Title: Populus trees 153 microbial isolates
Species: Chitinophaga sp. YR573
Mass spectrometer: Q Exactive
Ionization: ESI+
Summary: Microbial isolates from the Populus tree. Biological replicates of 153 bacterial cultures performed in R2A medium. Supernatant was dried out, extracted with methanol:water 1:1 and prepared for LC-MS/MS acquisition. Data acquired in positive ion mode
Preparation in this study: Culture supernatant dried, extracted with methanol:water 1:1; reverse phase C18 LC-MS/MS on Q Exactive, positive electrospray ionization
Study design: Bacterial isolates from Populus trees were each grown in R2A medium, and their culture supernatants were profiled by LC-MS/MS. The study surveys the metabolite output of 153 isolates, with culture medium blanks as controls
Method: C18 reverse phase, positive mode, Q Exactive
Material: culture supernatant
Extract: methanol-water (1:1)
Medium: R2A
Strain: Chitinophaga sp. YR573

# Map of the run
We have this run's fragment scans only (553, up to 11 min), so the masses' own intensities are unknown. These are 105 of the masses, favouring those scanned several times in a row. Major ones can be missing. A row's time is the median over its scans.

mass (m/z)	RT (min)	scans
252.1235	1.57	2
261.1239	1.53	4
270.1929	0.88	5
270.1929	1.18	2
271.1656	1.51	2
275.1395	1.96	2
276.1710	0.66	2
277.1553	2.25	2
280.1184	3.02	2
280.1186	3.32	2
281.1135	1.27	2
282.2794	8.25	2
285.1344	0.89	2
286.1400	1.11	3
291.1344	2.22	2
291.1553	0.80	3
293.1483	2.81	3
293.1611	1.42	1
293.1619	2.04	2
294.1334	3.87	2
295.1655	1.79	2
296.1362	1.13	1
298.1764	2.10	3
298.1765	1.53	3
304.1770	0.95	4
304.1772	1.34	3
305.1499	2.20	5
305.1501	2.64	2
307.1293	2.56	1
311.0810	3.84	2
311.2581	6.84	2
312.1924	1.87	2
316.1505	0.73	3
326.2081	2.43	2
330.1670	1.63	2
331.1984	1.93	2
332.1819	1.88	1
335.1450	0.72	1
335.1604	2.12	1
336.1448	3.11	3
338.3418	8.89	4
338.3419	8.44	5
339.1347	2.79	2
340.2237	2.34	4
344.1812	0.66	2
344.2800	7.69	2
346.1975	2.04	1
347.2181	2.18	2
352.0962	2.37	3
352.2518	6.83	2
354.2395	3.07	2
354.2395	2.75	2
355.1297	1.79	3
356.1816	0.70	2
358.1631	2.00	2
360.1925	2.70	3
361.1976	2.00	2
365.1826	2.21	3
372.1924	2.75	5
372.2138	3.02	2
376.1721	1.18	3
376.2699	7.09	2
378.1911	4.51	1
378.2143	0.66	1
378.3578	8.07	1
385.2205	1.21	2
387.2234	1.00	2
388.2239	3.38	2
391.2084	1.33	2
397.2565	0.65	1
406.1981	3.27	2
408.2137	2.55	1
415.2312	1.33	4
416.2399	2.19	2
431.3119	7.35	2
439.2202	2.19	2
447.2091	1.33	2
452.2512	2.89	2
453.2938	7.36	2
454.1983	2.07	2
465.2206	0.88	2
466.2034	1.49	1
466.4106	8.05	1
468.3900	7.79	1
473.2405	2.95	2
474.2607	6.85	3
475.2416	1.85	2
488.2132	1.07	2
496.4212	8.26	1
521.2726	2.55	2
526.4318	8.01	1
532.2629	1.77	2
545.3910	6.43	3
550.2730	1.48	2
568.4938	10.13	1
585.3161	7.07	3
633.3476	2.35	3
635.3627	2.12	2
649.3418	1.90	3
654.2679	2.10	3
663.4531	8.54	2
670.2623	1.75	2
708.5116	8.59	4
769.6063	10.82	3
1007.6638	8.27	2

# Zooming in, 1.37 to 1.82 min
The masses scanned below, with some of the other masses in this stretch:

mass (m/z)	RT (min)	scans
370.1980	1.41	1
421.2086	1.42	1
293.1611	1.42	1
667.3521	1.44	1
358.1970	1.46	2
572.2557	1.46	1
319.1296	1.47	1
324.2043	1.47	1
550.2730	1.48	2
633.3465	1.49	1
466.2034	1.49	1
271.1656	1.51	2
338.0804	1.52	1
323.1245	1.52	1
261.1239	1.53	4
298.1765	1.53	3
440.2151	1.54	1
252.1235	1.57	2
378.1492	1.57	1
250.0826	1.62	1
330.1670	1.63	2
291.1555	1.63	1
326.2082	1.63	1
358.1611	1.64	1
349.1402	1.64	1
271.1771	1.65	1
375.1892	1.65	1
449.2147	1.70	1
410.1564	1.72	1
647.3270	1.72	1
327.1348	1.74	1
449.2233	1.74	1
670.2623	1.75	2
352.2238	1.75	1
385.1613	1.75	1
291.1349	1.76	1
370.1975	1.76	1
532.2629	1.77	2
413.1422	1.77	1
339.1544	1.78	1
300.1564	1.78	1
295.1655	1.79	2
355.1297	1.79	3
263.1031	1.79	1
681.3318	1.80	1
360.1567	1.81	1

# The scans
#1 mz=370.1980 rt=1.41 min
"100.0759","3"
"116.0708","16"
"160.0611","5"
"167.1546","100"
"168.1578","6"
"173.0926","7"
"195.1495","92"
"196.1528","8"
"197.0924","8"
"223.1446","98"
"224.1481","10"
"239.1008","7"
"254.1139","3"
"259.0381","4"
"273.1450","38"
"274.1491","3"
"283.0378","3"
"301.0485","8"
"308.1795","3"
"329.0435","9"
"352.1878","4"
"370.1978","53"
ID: Ion C17H28N3O6+, likely [M+H]+ of C17H27N3O6; structure open. (p = 0.88).
Fragment ions: 370.1978 = C17H28N3O6+ (precursor); 352.1878 = C17H26N3O5+ loss of H2O; 273.1450 = C12H21N2O5+ loss of C5H7NO; 223.1446 = C12H19N2O2+; 197.0924 = C9H13N2O3+; 195.1495 = C11H19N2O+; 173.0926 = C7H13N2O3+; 167.1546 = C10H19N2+; 160.0611 = C6H10NO4+; 116.0708 = C5H10NO2+

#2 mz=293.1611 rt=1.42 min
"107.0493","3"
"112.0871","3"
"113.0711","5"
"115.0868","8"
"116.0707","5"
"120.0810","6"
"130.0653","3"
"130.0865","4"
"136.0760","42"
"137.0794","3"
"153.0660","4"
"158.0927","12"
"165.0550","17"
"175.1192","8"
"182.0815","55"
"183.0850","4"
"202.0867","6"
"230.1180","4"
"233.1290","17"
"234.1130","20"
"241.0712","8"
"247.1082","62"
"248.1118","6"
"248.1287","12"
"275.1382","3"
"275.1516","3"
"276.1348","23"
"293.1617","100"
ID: Ion C14H21N4O3+, likely [M+H]+ of C14H20N4O3; structure open. (p = 0.81).
Fragment ions: 293.1617 = C14H21N4O3+ (precursor); 276.1348 = C14H18N3O3+ loss of NH3; 275.1516 = C14H19N4O2+ loss of H2O; 247.1082 = C13H15N2O3+ loss of CH6N2; 234.1130 = C13H16NO3+ loss of CH5N3; 233.1290 = C13H17N2O2+ loss of CH4N2O; 202.0867 = C12H12NO2+ loss of C2H9N3O; 182.0815 = C9H12NO3+; 175.1192 = C6H15N4O2+; 165.0550 = C9H9O3+; 158.0927 = C6H12N3O2+; 153.0660 = C7H9N2O2+; 136.0760 = C8H10NO+; 130.0865 = C6H12NO2+; 130.0653 = C9H8N+; 116.0707 = C5H10NO2+; 115.0868 = C5H11N2O+; 113.0711 = C5H9N2O+; 112.0871 = C5H10N3+; 107.0493 = C7H7O+

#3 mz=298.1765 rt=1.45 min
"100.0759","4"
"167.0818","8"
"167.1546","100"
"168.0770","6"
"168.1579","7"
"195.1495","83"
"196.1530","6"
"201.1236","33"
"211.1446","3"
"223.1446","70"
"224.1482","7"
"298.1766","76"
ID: Best ion formula, uncertain: C14H24N3O4+. (p = 0.52).
Fragment ions: 298.1766 = C14H24N3O4+ (precursor); 223.1446 = C12H19N2O2+ loss of C2H5NO2; 201.1236 = C9H17N2O3+ loss of C5H7NO; 195.1495 = C11H19N2O+; 168.0770 = C7H10N3O2+; 167.1546 = C10H19N2+; 167.0818 = C8H11N2O2+

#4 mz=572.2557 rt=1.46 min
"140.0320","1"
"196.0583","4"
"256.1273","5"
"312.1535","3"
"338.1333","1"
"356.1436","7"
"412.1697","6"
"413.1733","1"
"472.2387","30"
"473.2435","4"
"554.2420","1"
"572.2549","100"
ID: Formula candidates: C31H39N3NaO4S+ 0.09. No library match.

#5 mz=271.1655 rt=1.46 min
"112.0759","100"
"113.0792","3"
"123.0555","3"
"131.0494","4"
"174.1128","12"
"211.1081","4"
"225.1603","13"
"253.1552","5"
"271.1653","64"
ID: Ion C13H23N2O4+, likely [M+H]+ of C13H22N2O4; structure open. (p = 0.98). Class: Carboxylic acids and derivatives.
Fragment ions: 271.1653 = C13H23N2O4+ (precursor); 253.1552 = C13H21N2O3+ loss of H2O; 225.1603 = C12H21N2O2+ loss of CH2O2; 211.1081 = C10H15N2O3+ loss of C3H8O; 174.1128 = C8H16NO3+ loss of C5H7NO; 112.0759 = C6H10NO+

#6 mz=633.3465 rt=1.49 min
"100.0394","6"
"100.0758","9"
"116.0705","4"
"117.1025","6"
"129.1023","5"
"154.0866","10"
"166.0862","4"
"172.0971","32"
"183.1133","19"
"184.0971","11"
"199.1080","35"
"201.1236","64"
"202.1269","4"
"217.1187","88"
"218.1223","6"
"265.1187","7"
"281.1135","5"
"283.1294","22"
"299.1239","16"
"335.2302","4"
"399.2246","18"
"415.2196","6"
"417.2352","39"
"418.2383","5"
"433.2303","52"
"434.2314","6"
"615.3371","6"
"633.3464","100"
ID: Ion C27H49N6O11+, likely [M+H]+ of C27H48N6O11; structure open. (p = 0.98). Class: Macrolactams.
Fragment ions: 633.3464 = C27H49N6O11+ (precursor); 615.3371 = C27H47N6O10+ loss of H2O; 433.2303 = C18H33N4O8+; 335.2302 = C14H31N4O5+; 299.1239 = C13H19N2O6+; 283.1294 = C13H19N2O5+; 281.1135 = C13H17N2O5+; 265.1187 = C13H17N2O4+; 217.1187 = C9H17N2O4+; 201.1236 = C9H17N2O3+; 199.1080 = C9H15N2O3+; 184.0971 = C9H14NO3+; 183.1133 = C9H15N2O2+; 172.0971 = C8H14NO3+; 166.0862 = C9H12NO2+; 154.0866 = C8H12NO2+; 129.1023 = C6H13N2O+; 117.1025 = C5H13N2O+; 116.0705 = C5H10NO2+; 100.0758 = C5H10NO+; 100.0394 = C4H6NO2+

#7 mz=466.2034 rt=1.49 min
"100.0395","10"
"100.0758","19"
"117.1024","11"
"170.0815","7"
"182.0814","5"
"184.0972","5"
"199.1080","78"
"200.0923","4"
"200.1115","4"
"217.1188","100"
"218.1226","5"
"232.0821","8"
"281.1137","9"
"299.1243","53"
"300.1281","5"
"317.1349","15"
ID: Small ions: 170.0815 C8H12NO3+, 117.1024 C5H13N2O+, 100.0758 C5H10NO+, 100.0395 C4H6NO2+. No formula scored well. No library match.

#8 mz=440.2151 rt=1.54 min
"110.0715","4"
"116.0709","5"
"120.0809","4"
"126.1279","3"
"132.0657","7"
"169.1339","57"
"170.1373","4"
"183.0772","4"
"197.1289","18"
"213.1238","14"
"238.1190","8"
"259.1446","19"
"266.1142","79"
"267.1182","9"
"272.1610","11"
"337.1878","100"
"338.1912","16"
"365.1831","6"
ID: Ion C19H30N5O7+, likely [M+H]+ of C19H29N5O7; structure open. (p = 0.93). Class: Polypeptides.
Fragment ions: 365.1831 = C17H25N4O5+ loss of C2H5NO2; 337.1878 = C16H25N4O4+; 272.1610 = C12H22N3O4+; 266.1142 = C12H16N3O4+; 259.1446 = C15H19N2O2+; 238.1190 = C11H16N3O3+; 213.1238 = C10H17N2O3+; 197.1289 = C10H17N2O2+; 183.0772 = C8H11N2O3+; 169.1339 = C9H17N2O+; 132.0657 = C5H10NO3+; 116.0709 = C5H10NO2+
Ranked candidates for C19H29N5O7 [M+H]+: CC(C)C(NC(=O)C1CCCN1C(=O)CNC(=O)C1CCC(=O)N1)C(=O)NCC(=O)O (in silico), p=22%; none of these, p=78%

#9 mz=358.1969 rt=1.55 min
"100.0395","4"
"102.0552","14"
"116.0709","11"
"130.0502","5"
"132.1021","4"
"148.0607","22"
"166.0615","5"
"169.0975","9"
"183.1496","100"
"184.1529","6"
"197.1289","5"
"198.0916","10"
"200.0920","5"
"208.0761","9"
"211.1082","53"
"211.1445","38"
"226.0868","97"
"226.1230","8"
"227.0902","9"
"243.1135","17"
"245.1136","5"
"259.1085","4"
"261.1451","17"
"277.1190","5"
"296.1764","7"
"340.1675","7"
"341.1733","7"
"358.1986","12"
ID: Ion formula C16H28N3O6+; adduct and structure open. May be an in-source fragment. (p = 0.96).
Fragment ions: 358.1986 = C16H28N3O6+ (precursor); 277.1190 = C14H17N2O4+; 261.1451 = C11H21N2O5+ loss of C5H7NO; 259.1085 = C14H15N2O3+; 245.1136 = C10H17N2O5+; 243.1135 = C14H15N2O2+; 226.1230 = C15H16NO+; 226.0868 = C14H12NO2+; 211.1445 = C11H19N2O2+; 211.1082 = C10H15N2O3+; 200.0920 = C9H14NO4+; 198.0916 = C13H12NO+; 197.1289 = C10H17N2O2+; 183.1496 = C10H19N2O+; 169.0975 = C8H13N2O2+; 166.0615 = C7H8N3O2+; 148.0607 = C5H10NO4+; 132.1021 = C6H14NO2+; 130.0502 = C5H8NO3+; 116.0709 = C5H10NO2+; 102.0552 = C4H8NO2+; 100.0395 = C4H6NO2+

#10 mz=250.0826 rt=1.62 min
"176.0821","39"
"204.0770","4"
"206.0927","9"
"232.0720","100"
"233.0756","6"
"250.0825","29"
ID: Ion C11H12N3O4+, likely [M+H]+ of C11H11N3O4; structure open. (p = 0.95).
Fragment ions: 250.0825 = C11H12N3O4+ (precursor); 232.0720 = C11H10N3O3+ loss of H2O; 206.0927 = C10H12N3O2+ loss of CO2; 176.0821 = C9H10N3O+ loss of C2H2O3

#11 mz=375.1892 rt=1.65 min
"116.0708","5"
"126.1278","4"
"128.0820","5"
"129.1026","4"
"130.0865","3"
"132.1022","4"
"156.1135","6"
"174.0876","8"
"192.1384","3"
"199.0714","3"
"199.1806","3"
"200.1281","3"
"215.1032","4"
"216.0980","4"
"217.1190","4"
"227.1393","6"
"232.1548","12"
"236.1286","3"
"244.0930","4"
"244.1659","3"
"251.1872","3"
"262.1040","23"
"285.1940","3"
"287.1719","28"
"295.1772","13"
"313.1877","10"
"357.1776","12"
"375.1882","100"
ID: Best ion formula, uncertain: C15H27N4O7+. This scan alone may not settle the call. (p = 0.71).
Fragment ions: 375.1882 = C15H27N4O7+ (precursor); 357.1776 = C15H25N4O6+ loss of H2O; 313.1877 = C14H25N4O4+ loss of CH2O3; 295.1772 = C14H23N4O3+ loss of CH4O4; 287.1719 = C12H23N4O4+ loss of C3H4O3; 262.1040 = C9H16N3O6+; 251.1872 = C13H23N4O+; 244.1659 = C11H22N3O3+; 244.0930 = C9H14N3O5+; 236.1286 = C13H18NO3+; 232.1548 = C11H22NO4+; 227.1393 = C11H19N2O3+; 217.1190 = C9H17N2O4+; 216.0980 = C8H14N3O4+; 215.1032 = C9H15N2O4+; 200.1281 = C10H18NO3+; 199.1806 = C11H23N2O+; 199.0714 = C8H11N2O4+; 192.1384 = C12H18NO+; 174.0876 = C6H12N3O3+; 156.1135 = C7H14N3O+; 132.1022 = C6H14NO2+; 130.0865 = C6H12NO2+; 129.1026 = C6H13N2O+; 128.0820 = C5H10N3O+; 126.1278 = C8H16N+; 116.0708 = C5H10NO2+

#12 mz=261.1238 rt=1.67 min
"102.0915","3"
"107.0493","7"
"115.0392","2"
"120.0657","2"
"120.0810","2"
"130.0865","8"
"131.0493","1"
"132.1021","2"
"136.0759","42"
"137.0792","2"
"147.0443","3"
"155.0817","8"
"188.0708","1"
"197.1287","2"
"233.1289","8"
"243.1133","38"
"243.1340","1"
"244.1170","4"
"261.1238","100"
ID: Ion formula C14H17N2O3+; adduct and structure open. (p = 0.96).
Fragment ions: 261.1238 = C14H17N2O3+ (precursor); 243.1133 = C14H15N2O2+ loss of H2O; 233.1289 = C13H17N2O2+ loss of CO; 155.0817 = C7H11N2O2+; 147.0443 = C9H7O2+; 136.0759 = C8H10NO+; 130.0865 = C6H12NO2+; 115.0392 = C5H7O3+; 107.0493 = C7H7O+; 102.0915 = C5H12NO+

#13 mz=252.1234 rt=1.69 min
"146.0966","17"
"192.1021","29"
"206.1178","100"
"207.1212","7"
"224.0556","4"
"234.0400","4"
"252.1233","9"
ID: Ion C13H18NO4+, likely [M+H]+ of C13H17NO4; structure open. (p = 0.98). Class: Carboxylic acids and derivatives.
Fragment ions: 252.1233 = C13H18NO4+ (precursor); 206.1178 = C12H16NO2+ loss of CH2O2; 192.1021 = C11H14NO2+ loss of C2H4O2; 146.0966 = C10H12N+
Ranked candidates for C13H17NO4 [M+H]+: COC(=O)C(C)NC(Cc1ccccc1)C(=O)O (in silico), p=10%; 1-methyl hydrogen 3-phenyl-2(s),2'(s)-iminodipropionate, COC(=O)C(Cc1ccccc1)NC(C)C(=O)O, p=8%; CC(CC(=O)O)NC(Cc1ccccc1)C(=O)O (in silico), p=4%; none of these, p=78%

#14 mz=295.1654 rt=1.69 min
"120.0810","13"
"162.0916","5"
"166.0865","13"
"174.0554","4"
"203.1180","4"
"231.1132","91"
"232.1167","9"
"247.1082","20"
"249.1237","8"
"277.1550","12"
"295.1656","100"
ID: Best ion formula, uncertain: C15H23N2O4+. (p = 0.67).
Fragment ions: 295.1656 = C15H23N2O4+ (precursor); 277.1550 = C15H21N2O3+ loss of H2O; 249.1237 = C13H17N2O3+ loss of C2H6O; 247.1082 = C13H15N2O3+; 231.1132 = C13H15N2O2+; 203.1180 = C12H15N2O+ loss of C3H8O3; 166.0865 = C9H12NO2+; 162.0916 = C10H12NO+

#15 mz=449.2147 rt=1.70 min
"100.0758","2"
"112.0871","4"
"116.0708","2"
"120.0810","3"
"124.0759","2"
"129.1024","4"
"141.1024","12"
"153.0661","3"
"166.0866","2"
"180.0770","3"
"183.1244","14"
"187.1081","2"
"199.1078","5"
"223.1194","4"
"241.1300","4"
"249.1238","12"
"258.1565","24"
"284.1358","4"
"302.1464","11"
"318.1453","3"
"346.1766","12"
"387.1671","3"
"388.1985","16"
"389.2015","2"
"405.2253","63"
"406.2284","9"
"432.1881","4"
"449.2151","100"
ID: Ion C20H29N6O6+, likely [M+H]+ of C20H28N6O6; structure open. (p = 0.97).
Fragment ions: 449.2151 = C20H29N6O6+ (precursor); 432.1881 = C20H26N5O6+ loss of NH3; 405.2253 = C19H29N6O4+ loss of CO2; 388.1985 = C19H26N5O4+ loss of CH3NO2; 387.1671 = C19H23N4O5+ loss of CH6N2O; 346.1766 = C18H24N3O4+; 318.1453 = C16H20N3O4+; 302.1464 = C11H20N5O5+; 284.1358 = C11H18N5O4+; 258.1565 = C10H20N5O3+; 249.1238 = C13H17N2O3+; 241.1300 = C10H17N4O3+; 223.1194 = C10H15N4O2+; 199.1078 = C9H15N2O3+; 183.1244 = C8H15N4O+; 180.0770 = C8H10N3O2+; 153.0661 = C7H9N2O2+; 141.1024 = C7H13N2O+; 129.1024 = C6H13N2O+; 112.0871 = C5H10N3+

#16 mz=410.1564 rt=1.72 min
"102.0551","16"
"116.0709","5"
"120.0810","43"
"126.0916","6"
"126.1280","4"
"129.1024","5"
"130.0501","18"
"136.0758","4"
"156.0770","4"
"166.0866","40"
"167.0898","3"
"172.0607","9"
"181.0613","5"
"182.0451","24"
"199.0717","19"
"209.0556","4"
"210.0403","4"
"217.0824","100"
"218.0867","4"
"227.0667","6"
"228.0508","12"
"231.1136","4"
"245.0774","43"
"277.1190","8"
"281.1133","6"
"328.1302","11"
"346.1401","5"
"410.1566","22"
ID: Ion C18H24N3O8+, likely [M+H]+ of C18H23N3O8; structure open. (p = 1.00).
Fragment ions: 410.1566 = C18H24N3O8+ (precursor); 346.1401 = C17H20N3O5+ loss of CH2O2 + H2O; 328.1302 = C17H18N3O4+; 281.1133 = C13H17N2O5+; 277.1190 = C14H17N2O4+; 245.0774 = C9H13N2O6+; 228.0508 = C9H10NO6+; 227.0667 = C9H11N2O5+; 217.0824 = C8H13N2O5+; 199.0717 = C8H11N2O4+; 182.0451 = C8H8NO4+; 181.0613 = C8H9N2O3+; 172.0607 = C7H10NO4+; 166.0866 = C9H12NO2+; 130.0501 = C5H8NO3+; 129.1024 = C6H13N2O+; 126.1280 = C8H16N+; 126.0916 = C7H12NO+; 116.0709 = C5H10NO2+; 102.0551 = C4H8NO2+
Ranked candidates for C18H23N3O8 [M+H]+: Asp-Glu-Phe, NC(CC(=O)O)C(=O)NC(CCC(=O)O)C(=O)NC(Cc1ccccc1)C(=O)O, p=46%; none of these, p=54%

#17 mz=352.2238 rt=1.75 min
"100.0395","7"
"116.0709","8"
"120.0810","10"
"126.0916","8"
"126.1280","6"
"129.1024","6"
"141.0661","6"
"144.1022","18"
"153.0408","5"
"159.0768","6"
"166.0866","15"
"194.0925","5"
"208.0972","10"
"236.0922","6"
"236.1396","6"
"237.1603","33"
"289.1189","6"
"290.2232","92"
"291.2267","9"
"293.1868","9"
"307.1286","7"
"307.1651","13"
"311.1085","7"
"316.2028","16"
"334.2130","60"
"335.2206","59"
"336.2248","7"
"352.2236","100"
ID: Best ion formula, uncertain: C18H30N3O4+. (p = 0.60).
Fragment ions: 352.2236 = C18H30N3O4+ (precursor); 335.2206 = C18H29N3O3+•; 334.2130 = C18H28N3O3+ loss of H2O; 316.2028 = C18H26N3O2+ loss of 2 H2O; 307.1651 = C16H23N2O4+ loss of C2H7N; 293.1868 = C16H25N2O3+ loss of C2H5NO; 290.2232 = C17H28N3O+ loss of CH2O3; 237.1603 = C13H21N2O2+; 236.1396 = C12H18N3O2+; 236.0922 = C12H14NO4+; 208.0972 = C11H14NO3+; 194.0925 = C9H12N3O2+; 166.0866 = C9H12NO2+; 159.0768 = C6H11N2O3+; 144.1022 = C7H14NO2+; 141.0661 = C6H9N2O2+; 129.1024 = C6H13N2O+; 126.1280 = C8H16N+; 126.0916 = C7H12NO+; 116.0709 = C5H10NO2+; 100.0395 = C4H6NO2+

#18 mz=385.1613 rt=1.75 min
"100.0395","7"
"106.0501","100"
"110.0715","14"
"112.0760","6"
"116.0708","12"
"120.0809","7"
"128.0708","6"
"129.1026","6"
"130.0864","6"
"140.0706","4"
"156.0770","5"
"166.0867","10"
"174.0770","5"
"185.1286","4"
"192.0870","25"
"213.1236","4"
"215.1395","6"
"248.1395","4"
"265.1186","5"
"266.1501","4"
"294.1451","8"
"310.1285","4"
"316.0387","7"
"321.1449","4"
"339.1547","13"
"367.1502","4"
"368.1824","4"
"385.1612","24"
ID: Best ion formula, uncertain: C17H25N2O8+. (p = 0.58).
Fragment ions: 385.1612 = C17H25N2O8+ (precursor); 367.1502 = C17H23N2O7+ loss of H2O; 339.1547 = C16H23N2O6+ loss of CH2O2; 310.1285 = C15H20NO6+ loss of C2H5NO2; 265.1186 = C13H17N2O4+; 215.1395 = C10H19N2O3+; 192.0870 = C7H14NO5+; 185.1286 = C9H17N2O2+; 174.0770 = C7H12NO4+; 166.0867 = C9H12NO2+; 130.0864 = C6H12NO2+; 129.1026 = C6H13N2O+; 128.0708 = C6H10NO2+; 116.0708 = C5H10NO2+; 112.0760 = C6H10NO+; 106.0501 = C3H8NO3+; 100.0395 = C4H6NO2+

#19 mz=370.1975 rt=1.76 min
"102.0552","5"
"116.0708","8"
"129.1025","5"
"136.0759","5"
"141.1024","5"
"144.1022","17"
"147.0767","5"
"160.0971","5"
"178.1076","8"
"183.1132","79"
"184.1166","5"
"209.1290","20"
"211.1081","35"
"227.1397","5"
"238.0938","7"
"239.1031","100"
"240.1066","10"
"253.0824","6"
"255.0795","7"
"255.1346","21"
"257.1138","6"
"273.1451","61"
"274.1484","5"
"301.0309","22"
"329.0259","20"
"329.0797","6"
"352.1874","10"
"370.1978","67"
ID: Ion C17H28N3O6+, likely [M+H]+ of C17H27N3O6; structure open. (p = 0.95).
Fragment ions: 370.1978 = C17H28N3O6+ (precursor); 352.1874 = C17H26N3O5+ loss of H2O; 273.1451 = C12H21N2O5+ loss of C5H7NO; 257.1138 = C11H17N2O5+; 255.1346 = C12H19N2O4+; 253.0824 = C11H13N2O5+; 239.1031 = C11H15N2O4+; 227.1397 = C11H19N2O3+; 211.1081 = C10H15N2O3+; 209.1290 = C11H17N2O2+; 183.1132 = C9H15N2O2+; 178.1076 = C7H16NO4+; 160.0971 = C7H14NO3+; 147.0767 = C5H11N2O3+; 144.1022 = C7H14NO2+; 141.1024 = C7H13N2O+; 136.0759 = C8H10NO+; 129.1025 = C6H13N2O+; 116.0708 = C5H10NO2+; 102.0552 = C4H8NO2+

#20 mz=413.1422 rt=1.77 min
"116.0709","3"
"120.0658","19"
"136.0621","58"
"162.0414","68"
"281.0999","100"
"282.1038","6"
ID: Putatively N6-Threonylcarbamoyladenosine (C15H20N6O8, [M+H]+): CC(O)C(NC(=O)Nc1ncnc2c1ncn2C1OC(CO)C(O)C1O)C(=O)O. (Purine nucleosides).
Fragment ions: 281.0999 = C10H13N6O4+ (*n1cnc2c(NC(=O)NC(C(=O)O)C(C)O)ncnc21); 162.0414 = C6H4N5O+; 136.0621 = C5H6N5+ protonated adenine

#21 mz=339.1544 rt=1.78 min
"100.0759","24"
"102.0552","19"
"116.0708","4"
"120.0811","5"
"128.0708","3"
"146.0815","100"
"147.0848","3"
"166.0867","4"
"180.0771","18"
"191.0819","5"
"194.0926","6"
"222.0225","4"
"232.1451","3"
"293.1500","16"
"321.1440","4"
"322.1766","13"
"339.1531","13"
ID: Ion C16H23N2O6+, likely [M+H]+ of C16H22N2O6; structure open. (p = 0.96). Class: Carboxylic acids and derivatives.
Fragment ions: 339.1531 = C16H23N2O6+ (precursor); 293.1500 = C15H21N2O4+ loss of CH2O2; 191.0819 = C10H11N2O2+; 166.0867 = C9H12NO2+; 146.0815 = C6H12NO3+; 116.0708 = C5H10NO2+; 102.0552 = C4H8NO2+; 100.0759 = C5H10NO+

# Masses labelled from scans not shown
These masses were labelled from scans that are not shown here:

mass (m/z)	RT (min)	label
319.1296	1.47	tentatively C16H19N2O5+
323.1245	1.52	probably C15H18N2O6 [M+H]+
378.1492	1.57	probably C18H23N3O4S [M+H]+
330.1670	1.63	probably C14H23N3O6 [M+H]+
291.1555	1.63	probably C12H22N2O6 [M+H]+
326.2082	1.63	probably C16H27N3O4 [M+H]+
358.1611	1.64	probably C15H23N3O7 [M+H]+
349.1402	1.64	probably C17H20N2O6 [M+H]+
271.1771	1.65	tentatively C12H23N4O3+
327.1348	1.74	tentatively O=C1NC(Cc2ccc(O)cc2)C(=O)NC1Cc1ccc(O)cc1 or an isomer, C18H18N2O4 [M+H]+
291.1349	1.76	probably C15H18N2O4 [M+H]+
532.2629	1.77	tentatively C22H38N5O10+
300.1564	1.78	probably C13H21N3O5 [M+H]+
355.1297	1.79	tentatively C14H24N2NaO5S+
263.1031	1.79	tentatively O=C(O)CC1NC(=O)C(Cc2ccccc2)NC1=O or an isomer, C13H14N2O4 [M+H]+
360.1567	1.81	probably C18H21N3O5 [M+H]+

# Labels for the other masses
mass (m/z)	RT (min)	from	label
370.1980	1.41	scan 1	probably C17H27N3O6 [M+H]+
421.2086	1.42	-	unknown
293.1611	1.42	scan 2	probably C14H20N4O3 [M+H]+
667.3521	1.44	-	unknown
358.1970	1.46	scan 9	probably C16H28N3O6+
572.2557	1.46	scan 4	unknown
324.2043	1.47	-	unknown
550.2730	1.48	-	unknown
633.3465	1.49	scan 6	probably C27H48N6O11 [M+H]+
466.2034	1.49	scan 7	unknown
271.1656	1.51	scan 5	probably C13H22N2O4 [M+H]+
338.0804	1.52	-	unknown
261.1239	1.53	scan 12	C14H17N2O3+
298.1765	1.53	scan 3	tentatively C14H24N3O4+
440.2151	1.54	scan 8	probably C19H29N5O7 [M+H]+
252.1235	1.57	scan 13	probably C13H17NO4 [M+H]+
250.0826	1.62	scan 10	probably C11H11N3O4 [M+H]+
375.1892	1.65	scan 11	tentatively C15H27N4O7+
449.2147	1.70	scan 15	probably C20H28N6O6 [M+H]+
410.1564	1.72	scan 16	probably C18H23N3O8 [M+H]+
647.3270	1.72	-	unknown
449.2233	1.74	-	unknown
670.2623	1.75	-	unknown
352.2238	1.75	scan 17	tentatively C18H30N3O4+
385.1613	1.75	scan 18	tentatively C17H25N2O8+
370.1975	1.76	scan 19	probably C17H27N3O6 [M+H]+
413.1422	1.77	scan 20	putatively N6-Threonylcarbamoyladenosine, C15H20N6O8 [M+H]+
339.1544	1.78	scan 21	probably C16H22N2O6 [M+H]+
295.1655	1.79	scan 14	tentatively C15H23N2O4+
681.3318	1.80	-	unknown